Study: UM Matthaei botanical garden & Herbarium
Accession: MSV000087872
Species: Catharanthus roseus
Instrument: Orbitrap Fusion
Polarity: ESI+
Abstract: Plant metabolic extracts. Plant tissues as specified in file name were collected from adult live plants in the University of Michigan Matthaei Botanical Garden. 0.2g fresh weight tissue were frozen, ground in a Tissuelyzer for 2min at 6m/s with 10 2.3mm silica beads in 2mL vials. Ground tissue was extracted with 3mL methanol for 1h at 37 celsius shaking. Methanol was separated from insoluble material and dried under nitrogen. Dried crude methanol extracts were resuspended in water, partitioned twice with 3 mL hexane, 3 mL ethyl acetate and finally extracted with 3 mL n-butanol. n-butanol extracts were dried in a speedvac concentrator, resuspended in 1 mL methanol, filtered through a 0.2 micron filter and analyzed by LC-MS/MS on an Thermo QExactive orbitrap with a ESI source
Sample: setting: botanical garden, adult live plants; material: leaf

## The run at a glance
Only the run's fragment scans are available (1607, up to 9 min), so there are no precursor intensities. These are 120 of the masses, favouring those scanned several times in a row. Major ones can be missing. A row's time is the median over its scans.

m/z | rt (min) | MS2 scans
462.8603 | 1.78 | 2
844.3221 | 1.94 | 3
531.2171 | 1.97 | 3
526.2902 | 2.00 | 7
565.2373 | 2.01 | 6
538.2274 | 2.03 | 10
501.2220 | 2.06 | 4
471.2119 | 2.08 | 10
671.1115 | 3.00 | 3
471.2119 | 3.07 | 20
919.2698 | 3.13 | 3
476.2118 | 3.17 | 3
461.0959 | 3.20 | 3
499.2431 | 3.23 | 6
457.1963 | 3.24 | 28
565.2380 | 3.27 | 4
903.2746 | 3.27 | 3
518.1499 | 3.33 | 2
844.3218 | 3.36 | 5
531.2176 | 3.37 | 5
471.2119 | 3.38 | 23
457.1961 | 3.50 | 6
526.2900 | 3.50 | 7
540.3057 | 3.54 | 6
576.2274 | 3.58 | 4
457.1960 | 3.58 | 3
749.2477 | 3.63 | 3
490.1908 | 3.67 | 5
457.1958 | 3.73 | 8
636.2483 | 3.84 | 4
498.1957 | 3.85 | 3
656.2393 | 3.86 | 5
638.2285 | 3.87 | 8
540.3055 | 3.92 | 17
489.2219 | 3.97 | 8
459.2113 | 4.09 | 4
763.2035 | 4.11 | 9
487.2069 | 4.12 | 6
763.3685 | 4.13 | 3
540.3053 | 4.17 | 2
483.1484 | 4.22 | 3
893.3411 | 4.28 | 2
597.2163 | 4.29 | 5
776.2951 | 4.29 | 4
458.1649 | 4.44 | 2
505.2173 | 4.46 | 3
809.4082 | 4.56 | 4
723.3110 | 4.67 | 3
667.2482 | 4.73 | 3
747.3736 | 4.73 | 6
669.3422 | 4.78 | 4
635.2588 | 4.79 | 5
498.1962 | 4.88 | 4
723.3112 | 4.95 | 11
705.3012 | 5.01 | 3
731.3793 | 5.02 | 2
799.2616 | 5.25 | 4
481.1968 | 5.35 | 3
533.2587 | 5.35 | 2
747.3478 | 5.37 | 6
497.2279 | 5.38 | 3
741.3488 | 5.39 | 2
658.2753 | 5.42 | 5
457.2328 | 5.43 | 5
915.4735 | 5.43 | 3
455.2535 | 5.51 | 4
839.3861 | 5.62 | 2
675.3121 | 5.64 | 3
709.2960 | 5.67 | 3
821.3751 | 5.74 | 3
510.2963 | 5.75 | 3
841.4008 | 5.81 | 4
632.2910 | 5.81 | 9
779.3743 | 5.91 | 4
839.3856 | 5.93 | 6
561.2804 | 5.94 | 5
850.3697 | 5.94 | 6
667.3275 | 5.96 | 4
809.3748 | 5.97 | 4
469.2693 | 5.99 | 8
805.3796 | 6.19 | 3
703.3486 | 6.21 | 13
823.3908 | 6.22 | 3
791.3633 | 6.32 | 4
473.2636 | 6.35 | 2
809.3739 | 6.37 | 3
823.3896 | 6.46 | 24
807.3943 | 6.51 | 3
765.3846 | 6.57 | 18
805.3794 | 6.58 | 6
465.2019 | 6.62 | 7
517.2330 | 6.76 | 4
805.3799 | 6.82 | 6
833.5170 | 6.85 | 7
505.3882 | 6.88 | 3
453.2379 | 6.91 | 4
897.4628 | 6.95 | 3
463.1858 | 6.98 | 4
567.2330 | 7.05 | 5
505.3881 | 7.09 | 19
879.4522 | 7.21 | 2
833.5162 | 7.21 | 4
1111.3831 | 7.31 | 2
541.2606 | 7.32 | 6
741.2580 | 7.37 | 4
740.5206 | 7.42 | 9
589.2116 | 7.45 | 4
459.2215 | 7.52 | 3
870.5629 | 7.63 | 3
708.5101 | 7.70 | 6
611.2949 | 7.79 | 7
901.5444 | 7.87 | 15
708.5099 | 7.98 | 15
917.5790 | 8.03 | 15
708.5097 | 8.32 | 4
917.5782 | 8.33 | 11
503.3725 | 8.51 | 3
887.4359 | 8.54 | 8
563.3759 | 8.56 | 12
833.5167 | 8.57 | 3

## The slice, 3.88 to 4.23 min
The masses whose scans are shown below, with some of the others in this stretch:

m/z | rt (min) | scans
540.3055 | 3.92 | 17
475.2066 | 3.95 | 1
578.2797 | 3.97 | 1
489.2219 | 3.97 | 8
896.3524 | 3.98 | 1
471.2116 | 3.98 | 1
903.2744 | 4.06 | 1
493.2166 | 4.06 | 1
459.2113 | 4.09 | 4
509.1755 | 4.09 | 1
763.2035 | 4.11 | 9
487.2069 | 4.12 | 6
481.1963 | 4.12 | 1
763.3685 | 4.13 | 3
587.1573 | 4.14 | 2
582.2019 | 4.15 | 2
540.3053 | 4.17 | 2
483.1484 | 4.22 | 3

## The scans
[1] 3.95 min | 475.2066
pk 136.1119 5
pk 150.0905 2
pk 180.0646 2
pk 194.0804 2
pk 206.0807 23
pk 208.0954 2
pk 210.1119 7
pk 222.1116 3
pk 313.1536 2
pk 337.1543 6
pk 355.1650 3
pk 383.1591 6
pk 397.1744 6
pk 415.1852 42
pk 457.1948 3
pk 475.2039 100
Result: Losses from the precursor: C2H4O2 to 415.1852. Low-mass fragments fit 136.1119 C9H14N+. No confident formula. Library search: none.

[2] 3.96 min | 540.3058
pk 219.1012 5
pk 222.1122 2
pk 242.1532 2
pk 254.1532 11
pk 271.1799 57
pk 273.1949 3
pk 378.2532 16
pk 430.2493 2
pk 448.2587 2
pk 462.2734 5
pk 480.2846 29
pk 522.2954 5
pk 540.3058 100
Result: C30H42N3O6+; most likely C30H41N3O6 as [M+H]+. No structure assigned. (p = 0.81).
Fragment ions:
540.3058 C30H42N3O6+ precursor
522.2954 C30H40N3O5+ loss of H2O
480.2846 C28H38N3O4+ loss of C2H4O2
378.2532 C24H32N3O+
271.1799 C17H23N2O+
254.1532 C17H20NO+
242.1532 C16H20NO+
219.1012 C13H15O3+

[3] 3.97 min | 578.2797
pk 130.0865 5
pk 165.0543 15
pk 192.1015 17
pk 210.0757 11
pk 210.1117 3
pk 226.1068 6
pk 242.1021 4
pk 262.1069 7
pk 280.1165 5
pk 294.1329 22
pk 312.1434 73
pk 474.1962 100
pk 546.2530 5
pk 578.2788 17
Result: Ion formula probably C26H44NO13+. A better scan would help confirm this. (p = 0.90).
Fragment ions:
578.2788 C26H44NO13+ precursor
546.2530 C25H40NO12+ loss of CH4O
474.1962 C21H32NO11+
312.1434 C15H22NO6+
294.1329 C15H20NO5+
262.1069 C14H16NO4+
226.1068 C11H16NO4+
210.0757 C10H12NO4+
192.1015 C11H14NO2+
165.0543 C9H9O3+

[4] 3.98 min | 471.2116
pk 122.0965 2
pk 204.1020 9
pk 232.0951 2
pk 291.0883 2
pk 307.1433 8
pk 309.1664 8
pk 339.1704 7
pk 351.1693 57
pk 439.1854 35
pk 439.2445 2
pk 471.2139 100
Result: C25H31N2O7+; most likely C25H30N2O7 as [M+H]+. No structure assigned. A better scan would help confirm this. (p = 0.85).
Chance of each structure for C25H30N2O7 [M+H]+:
CC=C1CN2CCC34C(=C(C(=O)OC)C1CC23)Nc1c(OC2OCC(O)C(O)C2O)cccc14: 0.13
not listed: 0.87
Fragment ions:
471.2139 C25H31N2O7+ precursor
439.1854 C24H27N2O6+ loss of CH4O
351.1693 C21H23N2O3+
339.1704 C20H23N2O3+
307.1433 C19H19N2O2+
204.1020 C12H14NO2+

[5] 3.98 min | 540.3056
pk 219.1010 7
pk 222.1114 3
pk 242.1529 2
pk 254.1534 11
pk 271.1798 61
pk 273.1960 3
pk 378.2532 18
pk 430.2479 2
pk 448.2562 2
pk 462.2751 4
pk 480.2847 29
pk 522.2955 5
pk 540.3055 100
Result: C30H42N3O6+; most likely C30H41N3O6 as [M+H]+. No structure assigned. (p = 0.81).
Fragment ions:
540.3055 C30H42N3O6+ precursor
522.2955 C30H40N3O5+ loss of H2O
480.2847 C28H38N3O4+ loss of C2H4O2
462.2751 C28H36N3O3+ loss of C2H6O3
378.2532 C24H32N3O+
273.1960 C17H25N2O+
271.1798 C17H23N2O+
254.1534 C17H20NO+
219.1010 C13H15O3+

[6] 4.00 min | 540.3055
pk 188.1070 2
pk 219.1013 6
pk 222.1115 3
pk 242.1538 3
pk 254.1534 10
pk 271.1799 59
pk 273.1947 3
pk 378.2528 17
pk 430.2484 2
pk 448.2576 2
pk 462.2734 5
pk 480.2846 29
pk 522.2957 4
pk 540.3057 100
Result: C30H42N3O6+; most likely C30H41N3O6 as [M+H]+. No structure assigned. (p = 0.81).
Fragment ions:
540.3057 C30H42N3O6+ precursor
522.2957 C30H40N3O5+ loss of H2O
480.2846 C28H38N3O4+ loss of C2H4O2
378.2528 C24H32N3O+
271.1799 C17H23N2O+
254.1534 C17H20NO+
242.1538 C16H20NO+
222.1115 C12H16NO3+
219.1013 C13H15O3+

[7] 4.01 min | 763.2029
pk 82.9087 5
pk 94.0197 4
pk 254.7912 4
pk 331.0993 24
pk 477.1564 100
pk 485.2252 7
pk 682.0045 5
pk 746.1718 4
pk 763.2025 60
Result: C33H40NaO19+; most likely C33H40O19 as [M+Na]+. No structure assigned. (p = 0.75). Likely class: Flavonoids.
Chance of each structure for C33H40O19 [M+Na]+:
CC1OC(OCC2OC(Oc3ccc(-c4oc5cc(O)cc(O)c5c(=O)c4O)cc3)C(OC3OC(C)C(O)C(O)C3O)C(O)C2O)C(O)C(O)C1O: 0.08
CC1OC(OCC2OC(Oc3c(-c4ccc(O)cc4)oc4cc(O)cc(O)c4c3=O)C(O)C(OC3OC(C)C(O)C(O)C3O)C2O)C(O)C(O)C1O: 0.05
not listed: 0.87
Fragment ions:
763.2025 C33H40NaO19+ precursor
331.0993 C12H20NaO9+

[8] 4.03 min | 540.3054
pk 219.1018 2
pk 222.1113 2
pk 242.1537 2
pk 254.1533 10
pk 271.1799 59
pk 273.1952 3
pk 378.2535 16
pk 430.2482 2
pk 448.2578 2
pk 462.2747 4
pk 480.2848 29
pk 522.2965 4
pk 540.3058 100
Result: C30H42N3O6+; most likely C30H41N3O6 as [M+H]+. No structure assigned. (p = 0.81).
Fragment ions:
540.3058 C30H42N3O6+ precursor
522.2965 C30H40N3O5+ loss of H2O
480.2848 C28H38N3O4+ loss of C2H4O2
462.2747 C28H36N3O3+ loss of C2H6O3
378.2535 C24H32N3O+
273.1952 C17H25N2O+
271.1799 C17H23N2O+
254.1533 C17H20NO+
219.1018 C13H15O3+

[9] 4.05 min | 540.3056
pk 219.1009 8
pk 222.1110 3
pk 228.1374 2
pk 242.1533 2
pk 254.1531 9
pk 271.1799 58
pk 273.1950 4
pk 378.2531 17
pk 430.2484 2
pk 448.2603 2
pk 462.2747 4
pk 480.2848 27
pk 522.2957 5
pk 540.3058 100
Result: C30H42N3O6+; most likely C30H41N3O6 as [M+H]+. No structure assigned. (p = 0.81).
Fragment ions:
540.3058 C30H42N3O6+ precursor
522.2957 C30H40N3O5+ loss of H2O
480.2848 C28H38N3O4+ loss of C2H4O2
462.2747 C28H36N3O3+ loss of C2H6O3
448.2603 C27H34N3O3+ loss of C3H8O3
430.2484 C27H32N3O2+
378.2531 C24H32N3O+
273.1950 C17H25N2O+
271.1799 C17H23N2O+
254.1531 C17H20NO+
219.1009 C13H15O3+

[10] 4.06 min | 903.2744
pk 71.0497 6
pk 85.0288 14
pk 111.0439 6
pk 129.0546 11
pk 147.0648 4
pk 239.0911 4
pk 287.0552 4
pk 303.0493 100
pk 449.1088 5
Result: CC1OC(OCC2OC(Oc3c(-c4ccc(O)cc4)oc4cc(OC5OC(CO)C(O)C(O)C5OC5OC(C)C(O)C(O)C5O)cc(O)c4c3=O)C(O)C(O)C2O)C(O)C(O)C1O or a close isomer (C39H50O24, [M+H]+). (p = 0.95). Likely class: Flavonoids.
Fragment ions:
449.1088 C21H21O11+
303.0493 C15H11O7+
129.0546 C6H9O3+
111.0439 C6H7O2+
85.0288 C4H5O2+
71.0497 C4H7O+

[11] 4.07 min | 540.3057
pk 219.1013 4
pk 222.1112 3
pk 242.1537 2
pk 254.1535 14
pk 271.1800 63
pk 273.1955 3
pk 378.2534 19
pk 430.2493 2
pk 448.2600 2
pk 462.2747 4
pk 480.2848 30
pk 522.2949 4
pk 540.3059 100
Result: C30H42N3O6+; most likely C30H41N3O6 as [M+H]+. No structure assigned. (p = 0.81).
Fragment ions:
540.3059 C30H42N3O6+ precursor
522.2949 C30H40N3O5+ loss of H2O
480.2848 C28H38N3O4+ loss of C2H4O2
462.2747 C28H36N3O3+ loss of C2H6O3
378.2534 C24H32N3O+
273.1955 C17H25N2O+
271.1800 C17H23N2O+
254.1535 C17H20NO+
219.1013 C13H15O3+

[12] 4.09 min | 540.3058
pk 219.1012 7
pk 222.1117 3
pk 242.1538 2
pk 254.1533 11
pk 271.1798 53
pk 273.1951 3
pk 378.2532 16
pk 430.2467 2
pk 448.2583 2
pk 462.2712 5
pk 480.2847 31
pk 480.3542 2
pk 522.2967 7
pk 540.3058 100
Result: C30H42N3O6+; most likely C30H41N3O6 as [M+H]+. No structure assigned. (p = 0.81).
Fragment ions:
540.3058 C30H42N3O6+ precursor
522.2967 C30H40N3O5+ loss of H2O
480.2847 C28H38N3O4+ loss of C2H4O2
378.2532 C24H32N3O+
273.1951 C17H25N2O+
271.1798 C17H23N2O+
254.1533 C17H20NO+
222.1117 C12H16NO3+
219.1012 C13H15O3+

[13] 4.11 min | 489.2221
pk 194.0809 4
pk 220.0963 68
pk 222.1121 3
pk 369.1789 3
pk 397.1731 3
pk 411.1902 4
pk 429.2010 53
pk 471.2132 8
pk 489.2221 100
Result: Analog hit: Vindoline | CCC12C=CCN3CCC4(c5ccc(OC)cc5N(C)C4C(O)(C(=O)OC)C1OC(C)=O)C32 | [M+H]+ | delta +31.9898 | +O2. 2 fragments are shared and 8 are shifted. Formula C25H32N2O8, [M+H]+. Likely change: two more oxygens. The link is tentative.
Fragment ions:
489.2221 C25H33N2O8+ precursor
471.2132 C25H31N2O7+ loss of H2O
429.2010 C23H29N2O6+ loss of C2H4O2
411.1902 C23H27N2O5+ loss of C2H6O3
222.1121 C12H16NO3+
220.0963 C12H14NO3+
194.0809 C10H12NO3+

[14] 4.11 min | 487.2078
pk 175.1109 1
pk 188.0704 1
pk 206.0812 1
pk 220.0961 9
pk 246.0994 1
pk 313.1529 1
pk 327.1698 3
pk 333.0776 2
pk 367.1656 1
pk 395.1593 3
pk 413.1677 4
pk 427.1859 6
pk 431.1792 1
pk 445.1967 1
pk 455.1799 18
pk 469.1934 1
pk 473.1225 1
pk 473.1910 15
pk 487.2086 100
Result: C25H31N2O8+; most likely C25H30N2O8 as [M+H]+. No structure assigned. (p = 0.87).
Fragment ions:
487.2086 C25H31N2O8+ precursor
473.1910 C24H29N2O8+ loss of CH2
455.1799 C24H27N2O7+ loss of CH4O
427.1859 C23H27N2O6+ loss of C2H4O2
395.1593 C22H23N2O5+ loss of C3H8O3
327.1698 C19H23N2O3+
220.0961 C12H14NO3+
206.0812 C11H12NO3+
188.0704 C11H10NO2+

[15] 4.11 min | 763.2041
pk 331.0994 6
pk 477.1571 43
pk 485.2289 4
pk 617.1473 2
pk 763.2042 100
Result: C33H40NaO19+; most likely C33H40O19 as [M+Na]+. No structure assigned. (p = 0.76).
Chance of each structure for C33H40O19 [M+Na]+:
CC1OC(OCC2OC(Oc3ccc(-c4oc5cc(O)cc(O)c5c(=O)c4O)cc3)C(OC3OC(C)C(O)C(O)C3O)C(O)C2O)C(O)C(O)C1O: 0.08
CC1OC(OCC2OC(Oc3c(-c4ccc(O)cc4)oc4cc(O)cc(O)c4c3=O)C(O)C(OC3OC(C)C(O)C(O)C3O)C2O)C(O)C(O)C1O: 0.05
not listed: 0.87
Fragment ions:
763.2042 C33H40NaO19+ precursor
617.1473 C27H30NaO15+
485.2289 C29H34NaO5+
331.0994 C12H20NaO9+

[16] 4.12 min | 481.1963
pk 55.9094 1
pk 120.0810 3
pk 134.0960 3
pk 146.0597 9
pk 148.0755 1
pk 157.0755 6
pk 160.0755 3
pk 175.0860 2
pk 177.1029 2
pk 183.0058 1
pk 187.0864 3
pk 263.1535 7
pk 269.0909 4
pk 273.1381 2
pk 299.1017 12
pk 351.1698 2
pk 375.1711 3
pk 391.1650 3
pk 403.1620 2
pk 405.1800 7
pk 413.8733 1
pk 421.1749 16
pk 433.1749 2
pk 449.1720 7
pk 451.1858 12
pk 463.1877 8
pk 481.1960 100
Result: C24H30N2NaO7+; most likely C24H30N2O7 as [M+Na]+. No structure assigned. Another ion of the same compound would help confirm this. (p = 0.73).
Fragment ions:
481.1960 C24H30N2NaO7+ precursor
451.1858 C23H28N2NaO6+ loss of CH2O
433.1749 C23H26N2NaO5+ loss of CH4O2
421.1749 C22H26N2NaO5+ loss of C2H4O2
403.1620 C22H24N2NaO4+ loss of C2H6O3
375.1711 C23H23N2O3+
273.1381 C19H17N2+
187.0864 C11H11N2O+
177.1029 C10H13N2O+
175.0860 C10H11N2O+
160.0755 C10H10NO+
157.0755 C10H9N2+
148.0755 C9H10NO+
146.0597 C9H8NO+
134.0960 C9H12N+
120.0810 C8H10N+

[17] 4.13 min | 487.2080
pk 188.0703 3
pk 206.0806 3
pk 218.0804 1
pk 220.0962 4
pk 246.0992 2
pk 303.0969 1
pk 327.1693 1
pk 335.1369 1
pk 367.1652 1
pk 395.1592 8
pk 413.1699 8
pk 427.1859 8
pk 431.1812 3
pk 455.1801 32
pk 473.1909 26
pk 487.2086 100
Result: C25H31N2O8+; most likely C25H30N2O8 as [M+H]+. No structure assigned. (p = 0.87).
Fragment ions:
487.2086 C25H31N2O8+ precursor
473.1909 C24H29N2O8+ loss of CH2
455.1801 C24H27N2O7+ loss of CH4O
431.1812 C22H27N2O7+ loss of C3H4O
427.1859 C23H27N2O6+ loss of C2H4O2
413.1699 C22H25N2O6+ loss of C3H6O2
395.1592 C22H23N2O5+ loss of C3H8O3
327.1693 C19H23N2O3+
220.0962 C12H14NO3+
206.0806 C11H12NO3+
188.0703 C11H10NO2+

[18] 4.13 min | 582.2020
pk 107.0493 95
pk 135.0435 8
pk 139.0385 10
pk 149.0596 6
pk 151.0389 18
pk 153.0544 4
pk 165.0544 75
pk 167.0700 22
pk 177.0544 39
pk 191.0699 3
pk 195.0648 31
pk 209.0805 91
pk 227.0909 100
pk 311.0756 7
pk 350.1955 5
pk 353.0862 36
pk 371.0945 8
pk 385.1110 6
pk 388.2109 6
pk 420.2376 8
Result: C23H36NO16+; most likely C23H32O16 as [M+NH4]+. No structure assigned. (p = 0.99).
Fragment ions:
350.1955 C19H28NO5+
311.0756 C14H15O8+
227.0909 C11H15O5+
209.0805 C11H13O4+
195.0648 C10H11O4+
177.0544 C10H9O3+
167.0700 C9H11O3+
165.0544 C9H9O3+
151.0389 C8H7O3+
149.0596 C9H9O2+
139.0385 C7H7O3+
135.0435 C8H7O2+
107.0493 C7H7O+

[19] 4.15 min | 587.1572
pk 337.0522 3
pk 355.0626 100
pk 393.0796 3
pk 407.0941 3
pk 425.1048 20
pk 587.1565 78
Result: Comes out with scan 18, and the two masses fit one molecule, C23H32O16, as [M+NH4]+ there and [M+Na]+ here. The ion is then C23H32NaO16+.
Fragment ions:
587.1565 C23H32NaO16+ precursor
425.1048 C17H22NaO11+
355.0626 C13H16NaO10+

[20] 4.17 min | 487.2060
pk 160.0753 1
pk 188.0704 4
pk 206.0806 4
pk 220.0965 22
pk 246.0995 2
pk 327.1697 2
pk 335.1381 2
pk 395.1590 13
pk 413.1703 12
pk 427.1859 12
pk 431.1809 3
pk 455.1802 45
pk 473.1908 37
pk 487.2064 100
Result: C25H31N2O8+; most likely C25H30N2O8 as [M+H]+. No structure assigned. (p = 0.87).
Fragment ions:
487.2064 C25H31N2O8+ precursor
473.1908 C24H29N2O8+ loss of CH2
455.1802 C24H27N2O7+ loss of CH4O
431.1809 C22H27N2O7+ loss of C3H4O
427.1859 C23H27N2O6+ loss of C2H4O2
413.1703 C22H25N2O6+ loss of C3H6O2
395.1590 C22H23N2O5+ loss of C3H8O3
335.1381 C20H19N2O3+
220.0965 C12H14NO3+
206.0806 C11H12NO3+
188.0704 C11H10NO2+

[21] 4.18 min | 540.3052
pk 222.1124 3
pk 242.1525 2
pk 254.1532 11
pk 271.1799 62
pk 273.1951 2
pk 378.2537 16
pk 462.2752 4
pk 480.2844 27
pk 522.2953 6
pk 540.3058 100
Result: C30H42N3O6+; most likely C30H41N3O6 as [M+H]+. No structure assigned. (p = 0.81).
Fragment ions:
540.3058 C30H42N3O6+ precursor
522.2953 C30H40N3O5+ loss of H2O
480.2844 C28H38N3O4+ loss of C2H4O2
462.2752 C28H36N3O3+ loss of C2H6O3
378.2537 C24H32N3O+
271.1799 C17H23N2O+
254.1532 C17H20NO+
222.1124 C12H16NO3+

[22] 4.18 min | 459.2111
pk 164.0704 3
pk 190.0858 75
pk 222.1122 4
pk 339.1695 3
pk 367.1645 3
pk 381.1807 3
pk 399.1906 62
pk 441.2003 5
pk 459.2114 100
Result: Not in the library, but it fragments like Vindoline (CCC12C=CCN3CCC4(c5ccc(OC)cc5N(C)C4C(O)(C(=O)OC)C1OC(C)=O)C32) offset by +1.9793 = +O -CH2. (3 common, 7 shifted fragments) So [M+H]+ of C24H30N2O7. The scaffold is a hypothesis.
Fragment ions:
459.2114 C24H31N2O7+ precursor
441.2003 C24H29N2O6+ loss of H2O
399.1906 C22H27N2O5+ loss of C2H4O2
381.1807 C22H25N2O4+ loss of C2H6O3
367.1645 C21H23N2O4+ loss of C3H8O3
339.1695 C20H23N2O3+
222.1122 C12H16NO3+
190.0858 C11H12NO2+
164.0704 C9H10NO2+

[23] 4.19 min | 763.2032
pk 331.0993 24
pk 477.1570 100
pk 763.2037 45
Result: Formula C33H40O19, ion [M+Na]+. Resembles Clitorin (CC1OC(OCC2OC(Oc3c(-c4ccc(O)cc4)oc4cc(O)cc(O)c4c3=O)C(OC3OC(C)C(O)C(O)C3O)C(O)C2O)C(O)C(O)C1O) but not peak for peak; possibly an isomer.
Fragment ions:
763.2037 C33H40NaO19+ precursor
331.0993 C12H20NaO9+

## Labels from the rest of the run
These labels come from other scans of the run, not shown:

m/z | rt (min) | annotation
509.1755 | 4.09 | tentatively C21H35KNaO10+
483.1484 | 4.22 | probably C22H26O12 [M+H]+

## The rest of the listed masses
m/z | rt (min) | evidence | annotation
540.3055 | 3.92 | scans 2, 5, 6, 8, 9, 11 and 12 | probably C30H41N3O6 [M+H]+
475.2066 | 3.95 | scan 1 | unlabelled
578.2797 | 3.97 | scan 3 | tentatively C26H44NO13+
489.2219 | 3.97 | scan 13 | probably C25H32N2O8 [M+H]+
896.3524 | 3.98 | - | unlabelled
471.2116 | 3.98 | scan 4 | probably C25H30N2O7 [M+H]+
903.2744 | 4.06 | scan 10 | CC1OC(OCC2OC(Oc3c(-c4ccc(O)cc4)oc4cc(OC5OC(CO)C(O)C(O)C5OC5OC(C)C(O)C(O)C5O)cc(O)c4c3=O)C(O)C(O)C2O)C(O)C(O)C1O or an isomer, C39H50O24 [M+H]+
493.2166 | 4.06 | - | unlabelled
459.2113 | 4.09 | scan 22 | probably C24H30N2O7 [M+H]+
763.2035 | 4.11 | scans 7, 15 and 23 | tentatively Clitorin or an isomer, C33H40O19 [M+Na]+
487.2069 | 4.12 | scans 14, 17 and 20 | probably C25H30N2O8 [M+H]+
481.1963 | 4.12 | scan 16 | probably C24H30N2O7 [M+Na]+
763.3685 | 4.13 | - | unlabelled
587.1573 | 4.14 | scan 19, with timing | probably [M+Na]+ of the molecule that gives 582.2019 (C23H32O16)
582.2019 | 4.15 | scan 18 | probably C23H32O16 [M+NH4]+
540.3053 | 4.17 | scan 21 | probably C30H41N3O6 [M+H]+

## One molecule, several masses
- At 4.15 min, 2 masses probably come from one molecule, C23H32O16: 582.2019 [M+NH4]+ and 587.1573 [M+Na]+.